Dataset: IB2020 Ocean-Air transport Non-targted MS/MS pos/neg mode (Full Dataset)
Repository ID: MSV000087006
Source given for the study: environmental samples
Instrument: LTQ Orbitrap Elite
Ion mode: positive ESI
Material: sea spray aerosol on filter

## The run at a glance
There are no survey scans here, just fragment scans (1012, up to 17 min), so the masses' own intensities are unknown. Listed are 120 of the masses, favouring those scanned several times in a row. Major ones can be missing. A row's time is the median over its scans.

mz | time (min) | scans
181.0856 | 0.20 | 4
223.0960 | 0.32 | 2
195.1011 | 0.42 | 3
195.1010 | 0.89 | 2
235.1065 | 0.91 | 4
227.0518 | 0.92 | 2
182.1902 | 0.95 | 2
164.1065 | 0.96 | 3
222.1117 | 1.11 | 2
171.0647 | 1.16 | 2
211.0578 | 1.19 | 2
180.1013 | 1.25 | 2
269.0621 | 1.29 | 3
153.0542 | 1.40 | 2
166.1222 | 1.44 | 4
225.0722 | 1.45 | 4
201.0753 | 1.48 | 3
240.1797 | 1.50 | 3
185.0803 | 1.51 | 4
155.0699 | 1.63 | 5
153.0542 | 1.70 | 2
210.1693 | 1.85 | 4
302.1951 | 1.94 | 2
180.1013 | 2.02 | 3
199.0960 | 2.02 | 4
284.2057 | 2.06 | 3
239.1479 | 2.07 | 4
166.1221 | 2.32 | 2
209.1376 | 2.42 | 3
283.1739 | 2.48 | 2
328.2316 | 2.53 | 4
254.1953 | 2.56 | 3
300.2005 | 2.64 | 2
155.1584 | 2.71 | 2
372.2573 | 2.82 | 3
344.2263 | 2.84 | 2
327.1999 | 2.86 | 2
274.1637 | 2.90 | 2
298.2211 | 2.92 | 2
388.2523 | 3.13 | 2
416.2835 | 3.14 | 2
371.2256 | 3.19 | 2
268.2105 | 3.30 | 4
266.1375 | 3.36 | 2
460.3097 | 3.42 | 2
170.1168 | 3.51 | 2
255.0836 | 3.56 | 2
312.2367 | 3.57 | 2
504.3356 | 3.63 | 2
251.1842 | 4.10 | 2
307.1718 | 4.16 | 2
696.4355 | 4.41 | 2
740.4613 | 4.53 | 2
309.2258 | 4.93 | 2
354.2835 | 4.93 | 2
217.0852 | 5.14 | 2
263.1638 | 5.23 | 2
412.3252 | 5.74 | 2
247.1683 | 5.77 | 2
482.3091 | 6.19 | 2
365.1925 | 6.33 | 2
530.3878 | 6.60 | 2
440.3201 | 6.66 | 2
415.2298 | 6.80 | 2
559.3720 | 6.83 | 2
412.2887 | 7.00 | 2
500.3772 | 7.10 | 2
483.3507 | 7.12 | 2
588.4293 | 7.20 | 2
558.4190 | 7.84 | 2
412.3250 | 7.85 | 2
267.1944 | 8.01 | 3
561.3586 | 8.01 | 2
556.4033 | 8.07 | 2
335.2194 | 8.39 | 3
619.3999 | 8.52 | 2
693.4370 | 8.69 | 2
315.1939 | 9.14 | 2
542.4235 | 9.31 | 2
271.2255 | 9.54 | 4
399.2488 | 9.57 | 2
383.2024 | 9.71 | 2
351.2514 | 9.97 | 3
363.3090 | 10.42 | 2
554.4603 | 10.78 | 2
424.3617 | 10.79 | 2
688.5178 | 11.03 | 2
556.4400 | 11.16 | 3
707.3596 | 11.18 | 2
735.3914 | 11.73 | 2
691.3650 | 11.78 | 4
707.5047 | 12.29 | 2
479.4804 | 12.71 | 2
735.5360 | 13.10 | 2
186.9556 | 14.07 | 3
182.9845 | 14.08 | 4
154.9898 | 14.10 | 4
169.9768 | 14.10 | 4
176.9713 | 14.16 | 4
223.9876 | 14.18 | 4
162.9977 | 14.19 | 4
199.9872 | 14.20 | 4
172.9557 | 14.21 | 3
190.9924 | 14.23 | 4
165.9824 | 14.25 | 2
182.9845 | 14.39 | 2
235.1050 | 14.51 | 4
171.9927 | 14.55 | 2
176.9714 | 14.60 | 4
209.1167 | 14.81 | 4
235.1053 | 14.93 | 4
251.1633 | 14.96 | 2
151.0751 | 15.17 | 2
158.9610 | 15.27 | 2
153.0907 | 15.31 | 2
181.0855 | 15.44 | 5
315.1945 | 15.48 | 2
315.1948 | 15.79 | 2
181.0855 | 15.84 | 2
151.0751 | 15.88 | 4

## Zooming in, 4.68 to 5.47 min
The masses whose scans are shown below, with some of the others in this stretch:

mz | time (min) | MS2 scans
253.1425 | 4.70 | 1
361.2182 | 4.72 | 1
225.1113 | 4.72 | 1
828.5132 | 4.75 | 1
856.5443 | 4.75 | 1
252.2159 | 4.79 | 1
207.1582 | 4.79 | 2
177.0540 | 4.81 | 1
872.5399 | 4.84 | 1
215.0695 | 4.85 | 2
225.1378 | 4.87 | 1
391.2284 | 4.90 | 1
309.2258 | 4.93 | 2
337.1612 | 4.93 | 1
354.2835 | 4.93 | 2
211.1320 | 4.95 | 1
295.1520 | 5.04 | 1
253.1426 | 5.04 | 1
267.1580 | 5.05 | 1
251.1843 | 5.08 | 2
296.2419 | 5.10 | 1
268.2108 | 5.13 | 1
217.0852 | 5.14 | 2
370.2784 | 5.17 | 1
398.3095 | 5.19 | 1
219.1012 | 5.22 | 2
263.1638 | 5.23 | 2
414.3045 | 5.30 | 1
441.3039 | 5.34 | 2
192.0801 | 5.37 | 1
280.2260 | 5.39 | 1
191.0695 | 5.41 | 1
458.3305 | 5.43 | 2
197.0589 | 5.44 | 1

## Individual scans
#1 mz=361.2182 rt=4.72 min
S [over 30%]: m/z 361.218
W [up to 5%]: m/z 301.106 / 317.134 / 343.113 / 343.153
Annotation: Composition C16H34NaO7+; not identified further. Another ion of the same compound would help confirm this.

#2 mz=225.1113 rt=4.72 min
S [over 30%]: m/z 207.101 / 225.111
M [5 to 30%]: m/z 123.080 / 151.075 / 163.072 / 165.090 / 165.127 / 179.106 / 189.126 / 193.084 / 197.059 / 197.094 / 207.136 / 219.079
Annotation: Likely formula C12H16O4 ([M+H]+, ion C12H17O4+).
Peak formulas, by exact mass: 225.111 = C12H17O4+ precursor; 207.101 = C12H15O3+ (H2O lost); 179.106 = C11H15O2+ (CH2O2 lost); 165.090 = C10H13O2+ (C2H4O2 lost); 151.075 = C9H11O2+ (C3H6O2 lost); 123.080 = C8H11O+

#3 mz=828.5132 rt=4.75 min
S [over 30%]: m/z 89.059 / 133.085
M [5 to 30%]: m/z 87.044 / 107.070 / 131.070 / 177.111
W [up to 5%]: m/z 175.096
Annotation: Tentatively OCCOCCOCCOCCOCCOCCOCCOCCOCCOCCOCCOCCOCCOCCOCCOCCOCCOCCO (C36H74O19, [M+NH4]+). Likely class: Organooxygen compounds.
Structure candidates for C36H74O19 [M+NH4]+, most likely first: OCCOCCOCCOCCOCCOCCOCCOCCOCCOCCOCCOCCOCCOCCOCCOCCOCCOCCO (70%); not listed (30%)
Peak formulas, by exact mass: 177.111 = C8H17O4+; 175.096 = C8H15O4+; 133.085 = C6H13O3+; 131.070 = C6H11O3+; 107.070 = C4H11O3+; 89.059 = C4H9O2+; 87.044 = C4H7O2+

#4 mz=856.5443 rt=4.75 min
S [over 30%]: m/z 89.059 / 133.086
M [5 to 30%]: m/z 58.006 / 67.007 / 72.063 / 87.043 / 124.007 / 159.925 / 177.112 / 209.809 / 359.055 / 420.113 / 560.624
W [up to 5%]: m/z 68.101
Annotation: Best ion formula, uncertain: C38H82NO19+.
Structure candidates for C38H78O19 [M+NH4]+, most likely first: CCC(CO)(COCCOCCOCCOCCOCCOCCOCCOCCO)COCCOCCOCCOCCOCCOCCOCCOCCO (in silico) (8%); OCCOCCOCCOCCOCCOCCOCCOCCOCCCCOCCOCCOCCOCCOCCOCCOCCOCCOCCO (4%); not listed (88%)
Peak formulas, by exact mass: 177.112 = C8H17O4+; 133.086 = C6H13O3+; 89.059 = C4H9O2+; 87.043 = C4H7O2+

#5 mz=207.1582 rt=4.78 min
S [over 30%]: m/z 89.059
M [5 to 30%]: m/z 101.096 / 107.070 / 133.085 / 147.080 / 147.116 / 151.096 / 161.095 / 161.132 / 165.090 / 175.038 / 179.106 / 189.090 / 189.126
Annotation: Tentatively Triethylene glycol monobutyl ether, CCCCOCCOCCOCCO (C10H22O4, [M+H]+).

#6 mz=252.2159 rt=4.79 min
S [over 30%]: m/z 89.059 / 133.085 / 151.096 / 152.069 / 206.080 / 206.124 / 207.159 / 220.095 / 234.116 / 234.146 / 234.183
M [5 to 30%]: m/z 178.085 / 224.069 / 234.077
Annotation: Best ion formula, uncertain: C12H30NO4+.

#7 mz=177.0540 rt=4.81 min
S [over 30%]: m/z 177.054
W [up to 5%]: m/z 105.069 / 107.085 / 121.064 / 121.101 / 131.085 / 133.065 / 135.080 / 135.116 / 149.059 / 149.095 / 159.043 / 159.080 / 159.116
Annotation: Best ion formula, uncertain: C10H9O3+. This spectrum alone may not be enough to confirm it.

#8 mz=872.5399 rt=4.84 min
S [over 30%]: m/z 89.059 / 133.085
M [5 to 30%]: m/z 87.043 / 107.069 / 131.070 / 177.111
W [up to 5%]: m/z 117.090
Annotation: [M+NH4]+ of C38H78O20, probably OCCOCCOCCOCCOCCOCCOCCOCCOCCOCCOCCOCCOCCOCCOCCOCCOCCOCCOCCO. Likely class: Organooxygen compounds.
Structure candidates for C38H78O20 [M+NH4]+, most likely first: OCCOCCOCCOCCOCCOCCOCCOCCOCCOCCOCCOCCOCCOCCOCCOCCOCCOCCOCCO (73%); not listed (27%)
Peak formulas, by exact mass: 177.111 = C8H17O4+ (piece *CCOCCOCCOCCO); 133.085 = C6H13O3+ (piece *CCOCCOCCO); 131.070 = C6H11O3+; 117.090 = C6H13O2+; 107.069 = C4H11O3+ (piece *OCCOCCO); 89.059 = C4H9O2+ (piece *CCOCCO); 87.043 = C4H7O2+

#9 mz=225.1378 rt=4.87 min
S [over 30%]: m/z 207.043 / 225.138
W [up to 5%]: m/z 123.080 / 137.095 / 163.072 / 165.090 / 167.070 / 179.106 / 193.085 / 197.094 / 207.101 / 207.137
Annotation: Unassigned.

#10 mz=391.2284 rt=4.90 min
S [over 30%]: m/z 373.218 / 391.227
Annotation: Best ion formula, uncertain: C17H36NaO8+.
Peak formulas, by exact mass: 391.227 = C17H36NaO8+ precursor; 373.218 = C17H34NaO7+ (H2O lost)

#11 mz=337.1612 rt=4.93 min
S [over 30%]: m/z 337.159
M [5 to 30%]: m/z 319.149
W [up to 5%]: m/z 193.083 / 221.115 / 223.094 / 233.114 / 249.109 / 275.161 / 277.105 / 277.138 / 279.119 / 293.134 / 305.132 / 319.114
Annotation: Likely formula C16H26O6 ([M+Na]+, ion C16H26NaO6+). A better scan would help confirm this.
Peak formulas, by exact mass: 337.159 = C16H26NaO6+ precursor; 279.119 = C13H20NaO5+ (C3H6O lost); 275.161 = C15H24NaO3+ (CH2O3 lost); 249.109 = C12H18NaO4+ (C4H8O2 lost); 233.114 = C12H18NaO3+; 223.094 = C10H16NaO4+; 221.115 = C11H18NaO3+; 193.083 = C9H14NaO3+

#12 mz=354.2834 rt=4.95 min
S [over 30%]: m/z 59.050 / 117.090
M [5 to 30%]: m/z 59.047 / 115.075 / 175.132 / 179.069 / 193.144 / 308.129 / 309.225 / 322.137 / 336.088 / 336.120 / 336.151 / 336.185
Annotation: Likely formula C17H36O6 ([M+NH4]+, ion C17H40NO6+). A better scan would help confirm this.
Structure candidates for C17H36O6 [M+NH4]+, most likely first: CCOCC(C)OCC(C)OCC(C)OCC(C)OCC(C)O (15%); CCOC(C)COC(C)COC(C)COC(C)COC(C)CO (11%); not listed (74%)
Peak formulas, by exact mass: 309.225 = C15H33O6+ (C2H7N lost); 175.132 = C9H19O3+; 117.090 = C6H13O2+; 115.075 = C6H11O2+; 59.050 = C3H7O+

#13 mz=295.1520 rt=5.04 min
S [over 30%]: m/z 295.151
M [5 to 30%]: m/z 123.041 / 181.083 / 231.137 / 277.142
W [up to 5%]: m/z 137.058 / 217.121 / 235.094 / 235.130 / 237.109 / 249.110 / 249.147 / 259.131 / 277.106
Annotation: Best ion formula, uncertain: C16H23O5+. A better scan would help confirm this.
Peak formulas, by exact mass: 295.151 = C16H23O5+ precursor; 277.142 = C16H21O4+ (H2O lost); 259.131 = C16H19O3+ (2 H2O lost); 249.147 = C15H21O3+ (CH2O2 lost); 249.110 = C14H17O4+ (C2H6O lost); 235.094 = C13H15O4+ (C3H8O lost); 231.137 = C15H19O2+ (CH2O2 + H2O lost); 217.121 = C14H17O2+ (C2H6O3 lost)

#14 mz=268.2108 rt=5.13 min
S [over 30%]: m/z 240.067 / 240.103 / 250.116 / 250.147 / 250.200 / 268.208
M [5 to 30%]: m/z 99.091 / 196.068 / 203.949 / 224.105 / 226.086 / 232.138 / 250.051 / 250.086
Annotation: Best ion formula, uncertain: C12H30NO5+. Another ion of the same compound would help confirm this.

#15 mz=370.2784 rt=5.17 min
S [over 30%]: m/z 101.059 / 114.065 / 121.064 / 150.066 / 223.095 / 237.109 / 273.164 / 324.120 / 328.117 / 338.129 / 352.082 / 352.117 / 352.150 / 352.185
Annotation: Composition C17H40NO7+; not identified further. Another ion of the same compound would help confirm this.

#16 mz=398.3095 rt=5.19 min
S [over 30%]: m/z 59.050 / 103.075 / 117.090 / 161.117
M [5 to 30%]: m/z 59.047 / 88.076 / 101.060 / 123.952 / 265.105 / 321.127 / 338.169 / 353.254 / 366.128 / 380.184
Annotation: Likely formula C19H40O7 ([M+NH4]+, ion C19H44NO7+). A better scan would help confirm this.
Peak formulas, by exact mass: 161.117 = C8H17O3+; 117.090 = C6H13O2+; 103.075 = C5H11O2+; 101.060 = C5H9O2+; 59.050 = C3H7O+

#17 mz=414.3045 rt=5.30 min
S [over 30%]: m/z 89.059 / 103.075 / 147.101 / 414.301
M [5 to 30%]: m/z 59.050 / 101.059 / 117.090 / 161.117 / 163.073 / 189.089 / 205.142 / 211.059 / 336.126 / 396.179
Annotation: Low-mass fragments fit 161.117 C8H17O3+, 147.101 C7H15O3+, 117.090 C6H13O2+, 103.075 C5H11O2+, 101.059 C5H9O2+, 89.059 C4H9O2+. Often a marker: 89.059 (polyethylene glycol unit); isomers are possible.

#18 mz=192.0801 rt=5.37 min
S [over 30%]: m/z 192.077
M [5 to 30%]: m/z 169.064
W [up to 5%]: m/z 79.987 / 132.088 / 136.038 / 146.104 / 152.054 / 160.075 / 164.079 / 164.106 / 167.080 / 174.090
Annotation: Not annotated.

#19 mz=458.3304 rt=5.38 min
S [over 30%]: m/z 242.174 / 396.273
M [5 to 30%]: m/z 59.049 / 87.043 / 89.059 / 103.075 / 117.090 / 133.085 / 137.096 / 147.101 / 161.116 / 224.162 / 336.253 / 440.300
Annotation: Best ion formula, uncertain: C21H48NO9+. A better scan would help confirm this.
Peak formulas, by exact mass: 242.174 = C13H24NO3+; 224.162 = C13H22NO2+; 161.116 = C8H17O3+; 147.101 = C7H15O3+; 137.096 = C9H13O+; 133.085 = C6H13O3+; 117.090 = C6H13O2+; 103.075 = C5H11O2+; 89.059 = C4H9O2+; 87.043 = C4H7O2+; 59.049 = C3H7O+

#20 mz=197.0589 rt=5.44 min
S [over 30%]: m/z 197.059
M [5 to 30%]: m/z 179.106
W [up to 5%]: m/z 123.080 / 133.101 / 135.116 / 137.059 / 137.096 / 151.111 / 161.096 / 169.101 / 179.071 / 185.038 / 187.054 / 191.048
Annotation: Best ion formula, uncertain: C13H9O2+. Possibly formed in the source.

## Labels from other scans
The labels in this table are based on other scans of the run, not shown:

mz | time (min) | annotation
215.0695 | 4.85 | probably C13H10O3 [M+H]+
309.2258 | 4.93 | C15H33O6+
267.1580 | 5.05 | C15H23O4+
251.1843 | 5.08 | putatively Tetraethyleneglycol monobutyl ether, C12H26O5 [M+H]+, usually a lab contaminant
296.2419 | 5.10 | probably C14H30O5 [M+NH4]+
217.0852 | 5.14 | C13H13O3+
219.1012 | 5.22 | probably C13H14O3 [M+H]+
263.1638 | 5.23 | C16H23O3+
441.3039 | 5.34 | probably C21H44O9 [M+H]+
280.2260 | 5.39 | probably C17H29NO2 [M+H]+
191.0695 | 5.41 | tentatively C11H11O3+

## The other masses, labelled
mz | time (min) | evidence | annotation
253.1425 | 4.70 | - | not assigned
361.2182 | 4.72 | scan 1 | probably C16H34NaO7+
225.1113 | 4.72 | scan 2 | probably C12H16O4 [M+H]+
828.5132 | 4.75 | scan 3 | tentatively OCCOCCOCCOCCOCCOCCOCCOCCOCCOCCOCCOCCOCCOCCOCCOCCOCCOCCO, C36H74O19 [M+NH4]+, usually a lab contaminant
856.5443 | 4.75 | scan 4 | tentatively C38H82NO19+
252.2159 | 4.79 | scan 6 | tentatively C12H30NO4+
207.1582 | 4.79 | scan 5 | tentatively Triethylene glycol monobutyl ether, C10H22O4 [M+H]+, usually a lab contaminant
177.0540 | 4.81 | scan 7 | tentatively C10H9O3+
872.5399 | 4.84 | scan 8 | likely OCCOCCOCCOCCOCCOCCOCCOCCOCCOCCOCCOCCOCCOCCOCCOCCOCCOCCOCCO, C38H78O20 [M+NH4]+, usually a lab contaminant
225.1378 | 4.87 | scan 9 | not assigned
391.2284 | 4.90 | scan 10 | tentatively C17H36NaO8+
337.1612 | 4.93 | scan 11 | probably C16H26O6 [M+Na]+
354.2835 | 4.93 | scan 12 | probably C17H36O6 [M+NH4]+
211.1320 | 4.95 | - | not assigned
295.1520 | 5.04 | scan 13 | tentatively C16H23O5+
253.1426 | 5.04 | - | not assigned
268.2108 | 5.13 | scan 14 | tentatively C12H30NO5+
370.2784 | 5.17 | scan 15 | probably C17H40NO7+
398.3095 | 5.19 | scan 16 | probably C19H40O7 [M+NH4]+
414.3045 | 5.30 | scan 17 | not assigned
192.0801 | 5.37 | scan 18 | not assigned
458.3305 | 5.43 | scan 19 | tentatively C21H48NO9+
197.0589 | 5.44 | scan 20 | tentatively C13H9O2+